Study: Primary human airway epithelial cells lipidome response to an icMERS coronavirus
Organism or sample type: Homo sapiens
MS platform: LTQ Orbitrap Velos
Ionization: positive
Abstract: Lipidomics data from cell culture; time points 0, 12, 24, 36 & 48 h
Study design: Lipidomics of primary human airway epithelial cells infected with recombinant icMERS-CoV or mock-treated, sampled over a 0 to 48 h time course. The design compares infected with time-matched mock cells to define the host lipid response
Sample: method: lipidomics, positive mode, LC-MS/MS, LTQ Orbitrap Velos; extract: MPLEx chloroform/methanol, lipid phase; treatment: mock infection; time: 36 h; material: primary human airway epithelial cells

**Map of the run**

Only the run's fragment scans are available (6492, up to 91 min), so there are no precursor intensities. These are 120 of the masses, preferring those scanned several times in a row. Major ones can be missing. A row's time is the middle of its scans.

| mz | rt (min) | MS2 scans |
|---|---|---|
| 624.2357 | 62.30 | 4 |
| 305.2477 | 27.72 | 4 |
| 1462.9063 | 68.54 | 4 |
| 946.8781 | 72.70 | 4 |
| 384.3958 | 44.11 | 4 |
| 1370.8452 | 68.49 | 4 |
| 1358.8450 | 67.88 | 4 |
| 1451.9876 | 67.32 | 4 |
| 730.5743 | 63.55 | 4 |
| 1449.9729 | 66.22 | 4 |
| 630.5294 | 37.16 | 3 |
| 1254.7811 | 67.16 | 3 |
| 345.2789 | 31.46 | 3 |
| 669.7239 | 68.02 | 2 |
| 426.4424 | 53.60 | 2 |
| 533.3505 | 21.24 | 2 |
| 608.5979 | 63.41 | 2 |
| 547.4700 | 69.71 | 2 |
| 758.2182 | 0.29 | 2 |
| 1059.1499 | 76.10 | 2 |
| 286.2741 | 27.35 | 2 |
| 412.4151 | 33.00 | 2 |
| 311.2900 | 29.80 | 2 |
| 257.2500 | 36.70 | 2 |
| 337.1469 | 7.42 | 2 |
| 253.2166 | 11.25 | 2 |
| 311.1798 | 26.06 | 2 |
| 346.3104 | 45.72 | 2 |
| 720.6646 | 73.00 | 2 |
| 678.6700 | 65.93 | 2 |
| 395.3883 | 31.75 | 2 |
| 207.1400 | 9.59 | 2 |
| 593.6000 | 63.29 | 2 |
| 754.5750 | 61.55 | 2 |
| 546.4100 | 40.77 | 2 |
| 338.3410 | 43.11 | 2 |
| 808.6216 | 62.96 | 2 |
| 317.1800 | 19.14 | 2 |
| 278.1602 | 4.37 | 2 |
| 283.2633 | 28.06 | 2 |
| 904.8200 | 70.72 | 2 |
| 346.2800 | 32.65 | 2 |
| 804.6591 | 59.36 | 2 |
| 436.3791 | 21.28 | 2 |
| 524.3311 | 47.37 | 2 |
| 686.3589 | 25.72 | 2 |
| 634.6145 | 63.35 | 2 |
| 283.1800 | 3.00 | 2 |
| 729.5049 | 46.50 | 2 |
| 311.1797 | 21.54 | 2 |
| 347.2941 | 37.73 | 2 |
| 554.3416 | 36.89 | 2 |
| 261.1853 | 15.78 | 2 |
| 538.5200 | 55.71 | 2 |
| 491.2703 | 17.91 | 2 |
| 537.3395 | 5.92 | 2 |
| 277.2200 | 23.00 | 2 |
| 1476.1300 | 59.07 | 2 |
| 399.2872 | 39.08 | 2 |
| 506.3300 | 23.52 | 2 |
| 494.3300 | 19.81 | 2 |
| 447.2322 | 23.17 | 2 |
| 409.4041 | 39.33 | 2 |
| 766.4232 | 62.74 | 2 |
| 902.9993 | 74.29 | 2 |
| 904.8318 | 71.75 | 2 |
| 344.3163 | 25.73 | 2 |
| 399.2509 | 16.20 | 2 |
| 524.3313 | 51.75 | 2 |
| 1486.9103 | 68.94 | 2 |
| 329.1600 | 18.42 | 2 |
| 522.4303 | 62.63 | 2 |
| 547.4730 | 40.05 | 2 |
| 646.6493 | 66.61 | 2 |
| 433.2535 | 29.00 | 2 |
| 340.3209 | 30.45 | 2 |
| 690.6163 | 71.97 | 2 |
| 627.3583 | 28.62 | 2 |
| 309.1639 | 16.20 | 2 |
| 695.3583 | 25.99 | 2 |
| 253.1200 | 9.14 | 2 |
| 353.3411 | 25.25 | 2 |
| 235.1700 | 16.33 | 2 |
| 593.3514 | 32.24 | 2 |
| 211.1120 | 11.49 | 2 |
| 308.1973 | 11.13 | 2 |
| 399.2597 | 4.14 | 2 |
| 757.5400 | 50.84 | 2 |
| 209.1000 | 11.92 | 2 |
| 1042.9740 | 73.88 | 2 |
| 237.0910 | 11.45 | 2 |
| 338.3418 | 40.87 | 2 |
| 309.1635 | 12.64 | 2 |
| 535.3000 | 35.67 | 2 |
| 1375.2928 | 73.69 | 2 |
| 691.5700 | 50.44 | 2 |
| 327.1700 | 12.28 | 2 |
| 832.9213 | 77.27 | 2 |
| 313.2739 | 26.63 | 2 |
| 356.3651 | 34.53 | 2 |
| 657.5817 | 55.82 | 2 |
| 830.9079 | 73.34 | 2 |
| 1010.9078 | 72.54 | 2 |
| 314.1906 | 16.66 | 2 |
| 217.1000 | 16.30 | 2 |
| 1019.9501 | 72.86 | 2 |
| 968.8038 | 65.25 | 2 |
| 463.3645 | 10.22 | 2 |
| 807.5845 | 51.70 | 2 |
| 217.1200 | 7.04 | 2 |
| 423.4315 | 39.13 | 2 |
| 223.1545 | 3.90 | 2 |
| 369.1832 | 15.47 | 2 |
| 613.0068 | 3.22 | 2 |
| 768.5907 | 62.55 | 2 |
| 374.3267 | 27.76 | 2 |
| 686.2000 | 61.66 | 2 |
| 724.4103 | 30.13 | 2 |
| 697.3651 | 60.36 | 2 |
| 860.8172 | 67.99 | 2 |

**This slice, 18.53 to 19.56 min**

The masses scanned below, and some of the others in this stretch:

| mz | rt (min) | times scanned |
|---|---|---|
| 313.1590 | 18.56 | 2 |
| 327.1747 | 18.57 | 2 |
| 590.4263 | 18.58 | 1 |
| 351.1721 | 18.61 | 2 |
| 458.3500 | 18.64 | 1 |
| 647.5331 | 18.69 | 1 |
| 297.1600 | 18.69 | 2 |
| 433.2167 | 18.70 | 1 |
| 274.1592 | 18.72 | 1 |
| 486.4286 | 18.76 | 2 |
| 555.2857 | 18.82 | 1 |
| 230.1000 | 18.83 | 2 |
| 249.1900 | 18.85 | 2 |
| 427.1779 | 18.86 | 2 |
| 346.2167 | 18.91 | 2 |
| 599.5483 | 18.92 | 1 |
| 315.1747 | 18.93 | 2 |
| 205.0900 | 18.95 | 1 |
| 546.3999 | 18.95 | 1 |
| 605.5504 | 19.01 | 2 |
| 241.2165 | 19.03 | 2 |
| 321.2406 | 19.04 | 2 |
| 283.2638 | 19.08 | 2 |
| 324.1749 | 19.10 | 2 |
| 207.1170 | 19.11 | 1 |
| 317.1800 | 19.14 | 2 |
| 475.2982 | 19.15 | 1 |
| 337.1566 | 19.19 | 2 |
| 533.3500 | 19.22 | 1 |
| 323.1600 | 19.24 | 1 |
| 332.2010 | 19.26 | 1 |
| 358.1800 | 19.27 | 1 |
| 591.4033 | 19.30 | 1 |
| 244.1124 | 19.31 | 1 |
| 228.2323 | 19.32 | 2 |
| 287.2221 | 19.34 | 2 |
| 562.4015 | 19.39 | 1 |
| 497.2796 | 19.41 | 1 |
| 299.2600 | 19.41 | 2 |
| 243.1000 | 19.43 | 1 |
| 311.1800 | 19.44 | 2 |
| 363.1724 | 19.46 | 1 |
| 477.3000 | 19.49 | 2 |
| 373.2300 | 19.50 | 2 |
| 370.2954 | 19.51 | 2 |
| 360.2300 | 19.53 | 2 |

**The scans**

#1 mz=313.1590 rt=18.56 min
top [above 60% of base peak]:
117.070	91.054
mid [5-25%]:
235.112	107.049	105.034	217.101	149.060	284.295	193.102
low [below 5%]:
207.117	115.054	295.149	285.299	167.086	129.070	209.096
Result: Ion formula C23H21O+; adduct and structure open. This scan alone may not settle the call.
Annotated peaks: 91.054 = C7H7+ | 105.034 = C7H5O+ | 107.049 = C7H7O+ | 117.070 = C9H9+ | 193.102 = C15H13+ | 217.101 = C17H13+ loss of C6H8O | 235.112 = C17H15O+ loss of C6H6

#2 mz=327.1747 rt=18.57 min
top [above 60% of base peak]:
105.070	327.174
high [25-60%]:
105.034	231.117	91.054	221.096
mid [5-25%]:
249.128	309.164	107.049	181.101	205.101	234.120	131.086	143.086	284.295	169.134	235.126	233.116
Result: Ion C24H23O+, likely [M+H]+ of C24H22O; structure open.
Annotated peaks: 91.054 = C7H7+ | 105.034 = C7H5O+ | 105.070 = C8H9+ | 107.049 = C7H7O+ | 131.086 = C10H11+ | 143.086 = C11H11+ | 181.101 = C14H13+ | 205.101 = C16H13+ | 221.096 = C16H13O+ | 231.117 = C18H15+ loss of C6H8O | 249.128 = C18H17O+ loss of C6H6 | 309.164 = C24H21+ loss of H2O | 327.174 = precursor

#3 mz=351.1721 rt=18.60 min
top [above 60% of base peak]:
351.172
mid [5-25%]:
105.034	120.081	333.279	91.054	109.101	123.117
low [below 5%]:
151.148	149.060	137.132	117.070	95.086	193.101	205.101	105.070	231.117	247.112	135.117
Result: Fragments with one fitting formula: 151.148 C11H19+, 137.132 C10H17+, 135.117 C10H15+, 123.117 C9H15+, 120.081 C8H10N+, 117.070 C9H9+, 109.101 C8H13+, 105.070 C8H9+, 95.086 C7H11+, 91.054 C7H7+. Possible markers: 120.081 (phenylalanine immonium), 91.054 (benzyl or tropylium).

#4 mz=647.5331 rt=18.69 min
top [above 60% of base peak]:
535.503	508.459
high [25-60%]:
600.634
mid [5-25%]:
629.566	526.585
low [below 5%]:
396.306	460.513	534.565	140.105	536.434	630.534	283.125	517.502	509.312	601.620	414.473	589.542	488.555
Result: Reads as inorganic or metal-containing ion.

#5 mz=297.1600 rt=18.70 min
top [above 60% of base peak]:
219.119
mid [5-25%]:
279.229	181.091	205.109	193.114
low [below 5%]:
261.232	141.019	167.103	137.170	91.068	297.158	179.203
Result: Ion formula probably C18H21N2O2+.

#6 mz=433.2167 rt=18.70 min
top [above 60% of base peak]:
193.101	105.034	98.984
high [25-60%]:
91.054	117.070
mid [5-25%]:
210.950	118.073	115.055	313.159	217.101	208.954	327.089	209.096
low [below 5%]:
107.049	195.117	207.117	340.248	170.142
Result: Fragments with one fitting formula: 117.070 C9H9+, 115.055 C9H7+, 91.054 C7H7+. Possible markers: 91.054 (benzyl or tropylium).

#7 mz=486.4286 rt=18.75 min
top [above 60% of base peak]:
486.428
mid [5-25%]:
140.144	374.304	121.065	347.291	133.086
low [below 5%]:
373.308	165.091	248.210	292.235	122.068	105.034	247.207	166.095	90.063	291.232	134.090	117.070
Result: Fragments with one fitting formula: 140.144 C9H18N+, 133.086 C6H13O3+, 121.065 C8H9O+, 117.070 C9H9+. Possible markers: 133.086 (polyethylene glycol unit).

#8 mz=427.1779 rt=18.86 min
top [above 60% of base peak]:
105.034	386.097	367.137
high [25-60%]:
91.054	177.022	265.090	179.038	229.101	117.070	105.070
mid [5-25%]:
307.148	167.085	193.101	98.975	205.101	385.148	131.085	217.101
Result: Fragments with one fitting formula: 131.085 C10H11+, 117.070 C9H9+, 105.070 C8H9+, 91.054 C7H7+. Possible markers: 91.054 (benzyl or tropylium).

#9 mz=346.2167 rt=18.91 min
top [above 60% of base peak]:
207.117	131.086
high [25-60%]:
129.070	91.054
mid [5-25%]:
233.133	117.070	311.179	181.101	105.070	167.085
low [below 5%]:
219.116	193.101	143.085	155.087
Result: Ion formula probably C24H28NO+.
Annotated peaks: 91.054 = C7H7+ | 105.070 = C8H9+ | 117.070 = C9H9+ | 129.070 = C10H9+ | 131.086 = C10H11+ | 167.085 = C13H11+ | 181.101 = C14H13+ | 207.117 = C16H15+ | 233.133 = C18H17+ | 311.179 = C24H23+ loss of H2O + NH3

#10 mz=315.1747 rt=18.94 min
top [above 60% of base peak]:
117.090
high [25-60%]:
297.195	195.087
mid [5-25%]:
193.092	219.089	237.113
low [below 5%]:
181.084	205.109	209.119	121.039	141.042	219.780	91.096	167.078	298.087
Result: Ion formula probably C23H23O+. This scan alone may not settle the call. Much of the strong signal is not assigned to this ion.

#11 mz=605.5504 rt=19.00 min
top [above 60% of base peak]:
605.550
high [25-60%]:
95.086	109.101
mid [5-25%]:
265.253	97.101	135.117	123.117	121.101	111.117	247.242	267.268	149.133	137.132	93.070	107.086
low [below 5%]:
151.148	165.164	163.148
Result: Ion C39H73O4+, likely [M+H-H2O]+ of C39H74O5; structure open. Likely class: Glycerolipids.
Annotated peaks: 93.070 = C7H9+ | 95.086 = C7H11+ | 97.101 = C7H13+ | 107.086 = C8H11+ | 109.101 = C8H13+ | 111.117 = C8H15+ | 121.101 = C9H13+ | 123.117 = C9H15+ | 135.117 = C10H15+ | 137.132 = C10H17+ | 149.133 = C11H17+ | 151.148 = C11H19+ | 163.148 = C12H19+ | 165.164 = C12H21+ | 247.242 = C18H31+ | 265.253 = C18H33O+ | 267.268 = C18H35O+ | 605.550 = precursor

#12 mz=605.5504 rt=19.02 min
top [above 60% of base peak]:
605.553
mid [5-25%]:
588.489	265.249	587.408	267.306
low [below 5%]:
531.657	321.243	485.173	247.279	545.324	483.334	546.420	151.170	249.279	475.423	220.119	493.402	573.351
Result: Ion formula C39H73O4+; adduct and structure open. This scan alone may not settle the call.

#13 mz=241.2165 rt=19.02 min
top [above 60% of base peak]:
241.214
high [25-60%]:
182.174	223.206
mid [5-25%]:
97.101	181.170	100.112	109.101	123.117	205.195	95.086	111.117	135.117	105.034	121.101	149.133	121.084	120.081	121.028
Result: Precursor loses H2O to 223.206, 2 H2O to 205.195. Fragments with one fitting formula: 123.117 C9H15+, 111.117 C8H15+, 109.101 C8H13+, 97.101 C7H13+, 95.086 C7H11+.

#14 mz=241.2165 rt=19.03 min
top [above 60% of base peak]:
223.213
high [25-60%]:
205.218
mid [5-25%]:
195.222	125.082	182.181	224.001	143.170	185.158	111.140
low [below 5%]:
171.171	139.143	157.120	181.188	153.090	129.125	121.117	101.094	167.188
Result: Ion formula C15H29O2+; adduct and structure open. This scan alone may not settle the call. Much of the strong signal is not assigned to this ion.

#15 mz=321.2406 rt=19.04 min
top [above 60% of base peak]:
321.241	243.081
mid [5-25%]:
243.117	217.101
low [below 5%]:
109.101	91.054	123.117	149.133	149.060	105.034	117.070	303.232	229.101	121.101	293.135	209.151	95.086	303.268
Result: Ion formula probably C18H34NaO3+. This spectrum alone may not be enough to confirm it.

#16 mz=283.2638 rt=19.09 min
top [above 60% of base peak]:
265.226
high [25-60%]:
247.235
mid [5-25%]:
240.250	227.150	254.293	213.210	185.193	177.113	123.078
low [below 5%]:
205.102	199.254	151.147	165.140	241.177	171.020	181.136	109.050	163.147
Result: Ion formula C18H35O2+; adduct and structure open. This scan alone may not settle the call. Much of the strong signal is not assigned to this ion.

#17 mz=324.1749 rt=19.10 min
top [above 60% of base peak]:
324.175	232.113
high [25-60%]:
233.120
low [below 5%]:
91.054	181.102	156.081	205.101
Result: Ion formula C24H22N+; adduct and structure open.
Annotated peaks: 232.113 = C17H14N+ loss of C7H8 | 233.120 = C17H15N+• | 324.175 = precursor

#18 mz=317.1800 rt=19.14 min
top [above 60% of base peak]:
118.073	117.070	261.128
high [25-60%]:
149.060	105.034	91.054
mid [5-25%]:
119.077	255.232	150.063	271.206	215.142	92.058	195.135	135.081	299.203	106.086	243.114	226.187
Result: Fragments with one fitting formula: 117.070 C9H9+, 106.086 C4H12NO2+, 91.054 C7H7+. Possible markers: 91.054 (benzyl or tropylium).

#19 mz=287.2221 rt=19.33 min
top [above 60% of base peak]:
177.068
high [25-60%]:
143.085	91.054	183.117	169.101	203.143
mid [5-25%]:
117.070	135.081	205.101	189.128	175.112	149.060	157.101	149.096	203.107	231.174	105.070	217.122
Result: No confident match or formula.

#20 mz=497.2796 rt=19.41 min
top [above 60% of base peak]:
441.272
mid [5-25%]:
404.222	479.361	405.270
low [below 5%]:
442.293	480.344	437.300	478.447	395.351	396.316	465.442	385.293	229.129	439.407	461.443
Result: Ion formula probably C28H43NaO4P+. Another ion of the same compound would help confirm this.

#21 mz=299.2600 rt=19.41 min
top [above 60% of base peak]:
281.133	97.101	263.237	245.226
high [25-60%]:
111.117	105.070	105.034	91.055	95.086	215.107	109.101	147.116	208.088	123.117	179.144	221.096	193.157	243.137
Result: Fragments with one fitting formula: 111.117 C8H15+, 109.101 C8H13+, 97.101 C7H13+, 95.086 C7H11+, 91.055 C7H7+. Possible markers: 91.055 (benzyl or tropylium).

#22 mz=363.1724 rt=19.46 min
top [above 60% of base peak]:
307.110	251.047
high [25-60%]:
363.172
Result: Ion C20H28O4P+, likely [M+H]+ of C20H27O4P; structure open.
Possible structures for C20H27O4P [M+H]+ (probability): bis(4-tert-butylphenyl) hydrogen phosphate, CC(C)(C)c1ccc(OP(=O)(O)Oc2ccc(C(C)(C)C)cc2)cc1 0.28 | bis(2-tert-butylphenyl) hydrogen phosphate, CC(C)(C)c1ccccc1OP(=O)(O)Oc1ccccc1C(C)(C)C 0.08 | none of these 0.64
Annotated peaks: 251.047 = C12H12O4P+ | 307.110 = C16H20O4P+ loss of C4H8 | 363.172 = precursor

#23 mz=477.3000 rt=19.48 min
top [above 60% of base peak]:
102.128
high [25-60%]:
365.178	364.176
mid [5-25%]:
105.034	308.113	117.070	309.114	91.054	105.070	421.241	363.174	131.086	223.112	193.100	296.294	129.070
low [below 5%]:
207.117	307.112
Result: Fragments with one fitting formula: 131.086 C10H11+, 129.070 C10H9+, 117.070 C9H9+, 105.070 C8H9+, 102.128 C6H16N+, 91.054 C7H7+. Possible markers: 91.054 (benzyl or tropylium).

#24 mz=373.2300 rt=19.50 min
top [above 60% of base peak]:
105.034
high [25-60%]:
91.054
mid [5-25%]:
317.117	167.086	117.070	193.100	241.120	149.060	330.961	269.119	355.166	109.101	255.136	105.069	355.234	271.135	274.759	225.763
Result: Fragments with one fitting formula: 117.070 C9H9+, 109.101 C8H13+, 91.054 C7H7+. Possible markers: 91.054 (benzyl or tropylium).

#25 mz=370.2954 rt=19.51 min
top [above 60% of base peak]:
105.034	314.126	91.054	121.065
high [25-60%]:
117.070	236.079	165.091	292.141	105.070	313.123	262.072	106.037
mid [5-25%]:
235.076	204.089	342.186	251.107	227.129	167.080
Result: Ion formula probably C21H40NO4+.

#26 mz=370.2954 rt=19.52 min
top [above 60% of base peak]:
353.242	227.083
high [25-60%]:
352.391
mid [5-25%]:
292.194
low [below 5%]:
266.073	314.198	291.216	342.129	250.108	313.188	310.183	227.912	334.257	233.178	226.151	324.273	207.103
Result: Ion formula probably C21H40NO4+. This scan alone may not settle the call. Much of the strong signal is not assigned to this ion.

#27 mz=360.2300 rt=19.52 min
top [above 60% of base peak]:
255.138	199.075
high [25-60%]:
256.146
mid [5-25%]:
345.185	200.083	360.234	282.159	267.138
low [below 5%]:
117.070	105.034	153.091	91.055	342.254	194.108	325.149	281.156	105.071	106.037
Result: Formula candidates: C18H35NO4P+, score 0.37.

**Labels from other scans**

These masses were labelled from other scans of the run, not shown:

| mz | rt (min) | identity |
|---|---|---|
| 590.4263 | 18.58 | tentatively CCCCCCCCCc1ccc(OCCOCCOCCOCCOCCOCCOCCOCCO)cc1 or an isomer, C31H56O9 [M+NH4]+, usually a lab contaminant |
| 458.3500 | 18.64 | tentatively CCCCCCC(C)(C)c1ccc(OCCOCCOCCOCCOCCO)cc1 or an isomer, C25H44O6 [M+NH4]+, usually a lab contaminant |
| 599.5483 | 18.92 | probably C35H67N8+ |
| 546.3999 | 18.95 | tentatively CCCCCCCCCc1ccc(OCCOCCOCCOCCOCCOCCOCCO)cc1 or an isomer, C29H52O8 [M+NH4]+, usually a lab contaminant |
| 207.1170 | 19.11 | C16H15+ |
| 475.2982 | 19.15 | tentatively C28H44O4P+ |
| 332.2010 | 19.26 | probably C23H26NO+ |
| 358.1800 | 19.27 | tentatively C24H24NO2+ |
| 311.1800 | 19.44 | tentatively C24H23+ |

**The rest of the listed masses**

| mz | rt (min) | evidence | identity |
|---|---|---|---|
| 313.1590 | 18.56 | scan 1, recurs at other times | probably C23H21O+ (perhaps background, or a peak's tail) |
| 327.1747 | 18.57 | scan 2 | probably C24H22O [M+H]+ |
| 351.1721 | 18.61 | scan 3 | unlabelled |
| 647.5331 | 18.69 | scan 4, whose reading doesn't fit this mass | unlabelled |
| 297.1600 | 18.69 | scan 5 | tentatively C18H21N2O2+ |
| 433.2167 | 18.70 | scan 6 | unlabelled |
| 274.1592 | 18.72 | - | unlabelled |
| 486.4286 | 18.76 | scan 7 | unlabelled |
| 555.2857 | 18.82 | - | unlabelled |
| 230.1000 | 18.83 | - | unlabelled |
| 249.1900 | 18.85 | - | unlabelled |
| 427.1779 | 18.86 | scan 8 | unlabelled |
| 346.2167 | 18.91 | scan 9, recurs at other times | tentatively C24H28NO+ (perhaps background, or a peak's tail) |
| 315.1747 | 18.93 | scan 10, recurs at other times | tentatively C23H23O+ (the spectrum may be mixed) (perhaps background, or a peak's tail) |
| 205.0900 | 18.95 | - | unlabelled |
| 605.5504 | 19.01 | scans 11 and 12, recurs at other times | probably C39H74O5 [M+H-H2O]+ (perhaps background, or a peak's tail) |
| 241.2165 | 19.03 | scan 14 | probably C15H29O2+ (the spectrum may be mixed) |
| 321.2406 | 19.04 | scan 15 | tentatively C18H34NaO3+ |
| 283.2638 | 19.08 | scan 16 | probably C18H35O2+ (the spectrum may be mixed) |
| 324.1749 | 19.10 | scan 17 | C24H22N+ |
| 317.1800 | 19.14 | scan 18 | unlabelled |
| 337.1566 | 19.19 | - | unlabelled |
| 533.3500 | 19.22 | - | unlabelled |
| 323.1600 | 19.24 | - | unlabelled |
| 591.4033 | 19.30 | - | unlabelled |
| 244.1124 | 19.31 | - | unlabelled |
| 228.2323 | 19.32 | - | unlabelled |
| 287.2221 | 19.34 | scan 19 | unlabelled |
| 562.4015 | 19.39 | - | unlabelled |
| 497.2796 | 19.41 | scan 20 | tentatively C28H43NaO4P+ |
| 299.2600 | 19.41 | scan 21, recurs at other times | unlabelled (perhaps background, or a peak's tail) |
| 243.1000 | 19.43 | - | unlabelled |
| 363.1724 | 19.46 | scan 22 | probably C20H27O4P [M+H]+ |
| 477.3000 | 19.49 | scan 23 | unlabelled |
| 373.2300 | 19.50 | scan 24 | unlabelled |
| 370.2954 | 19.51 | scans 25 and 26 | tentatively C21H40NO4+ |
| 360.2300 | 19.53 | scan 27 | unlabelled |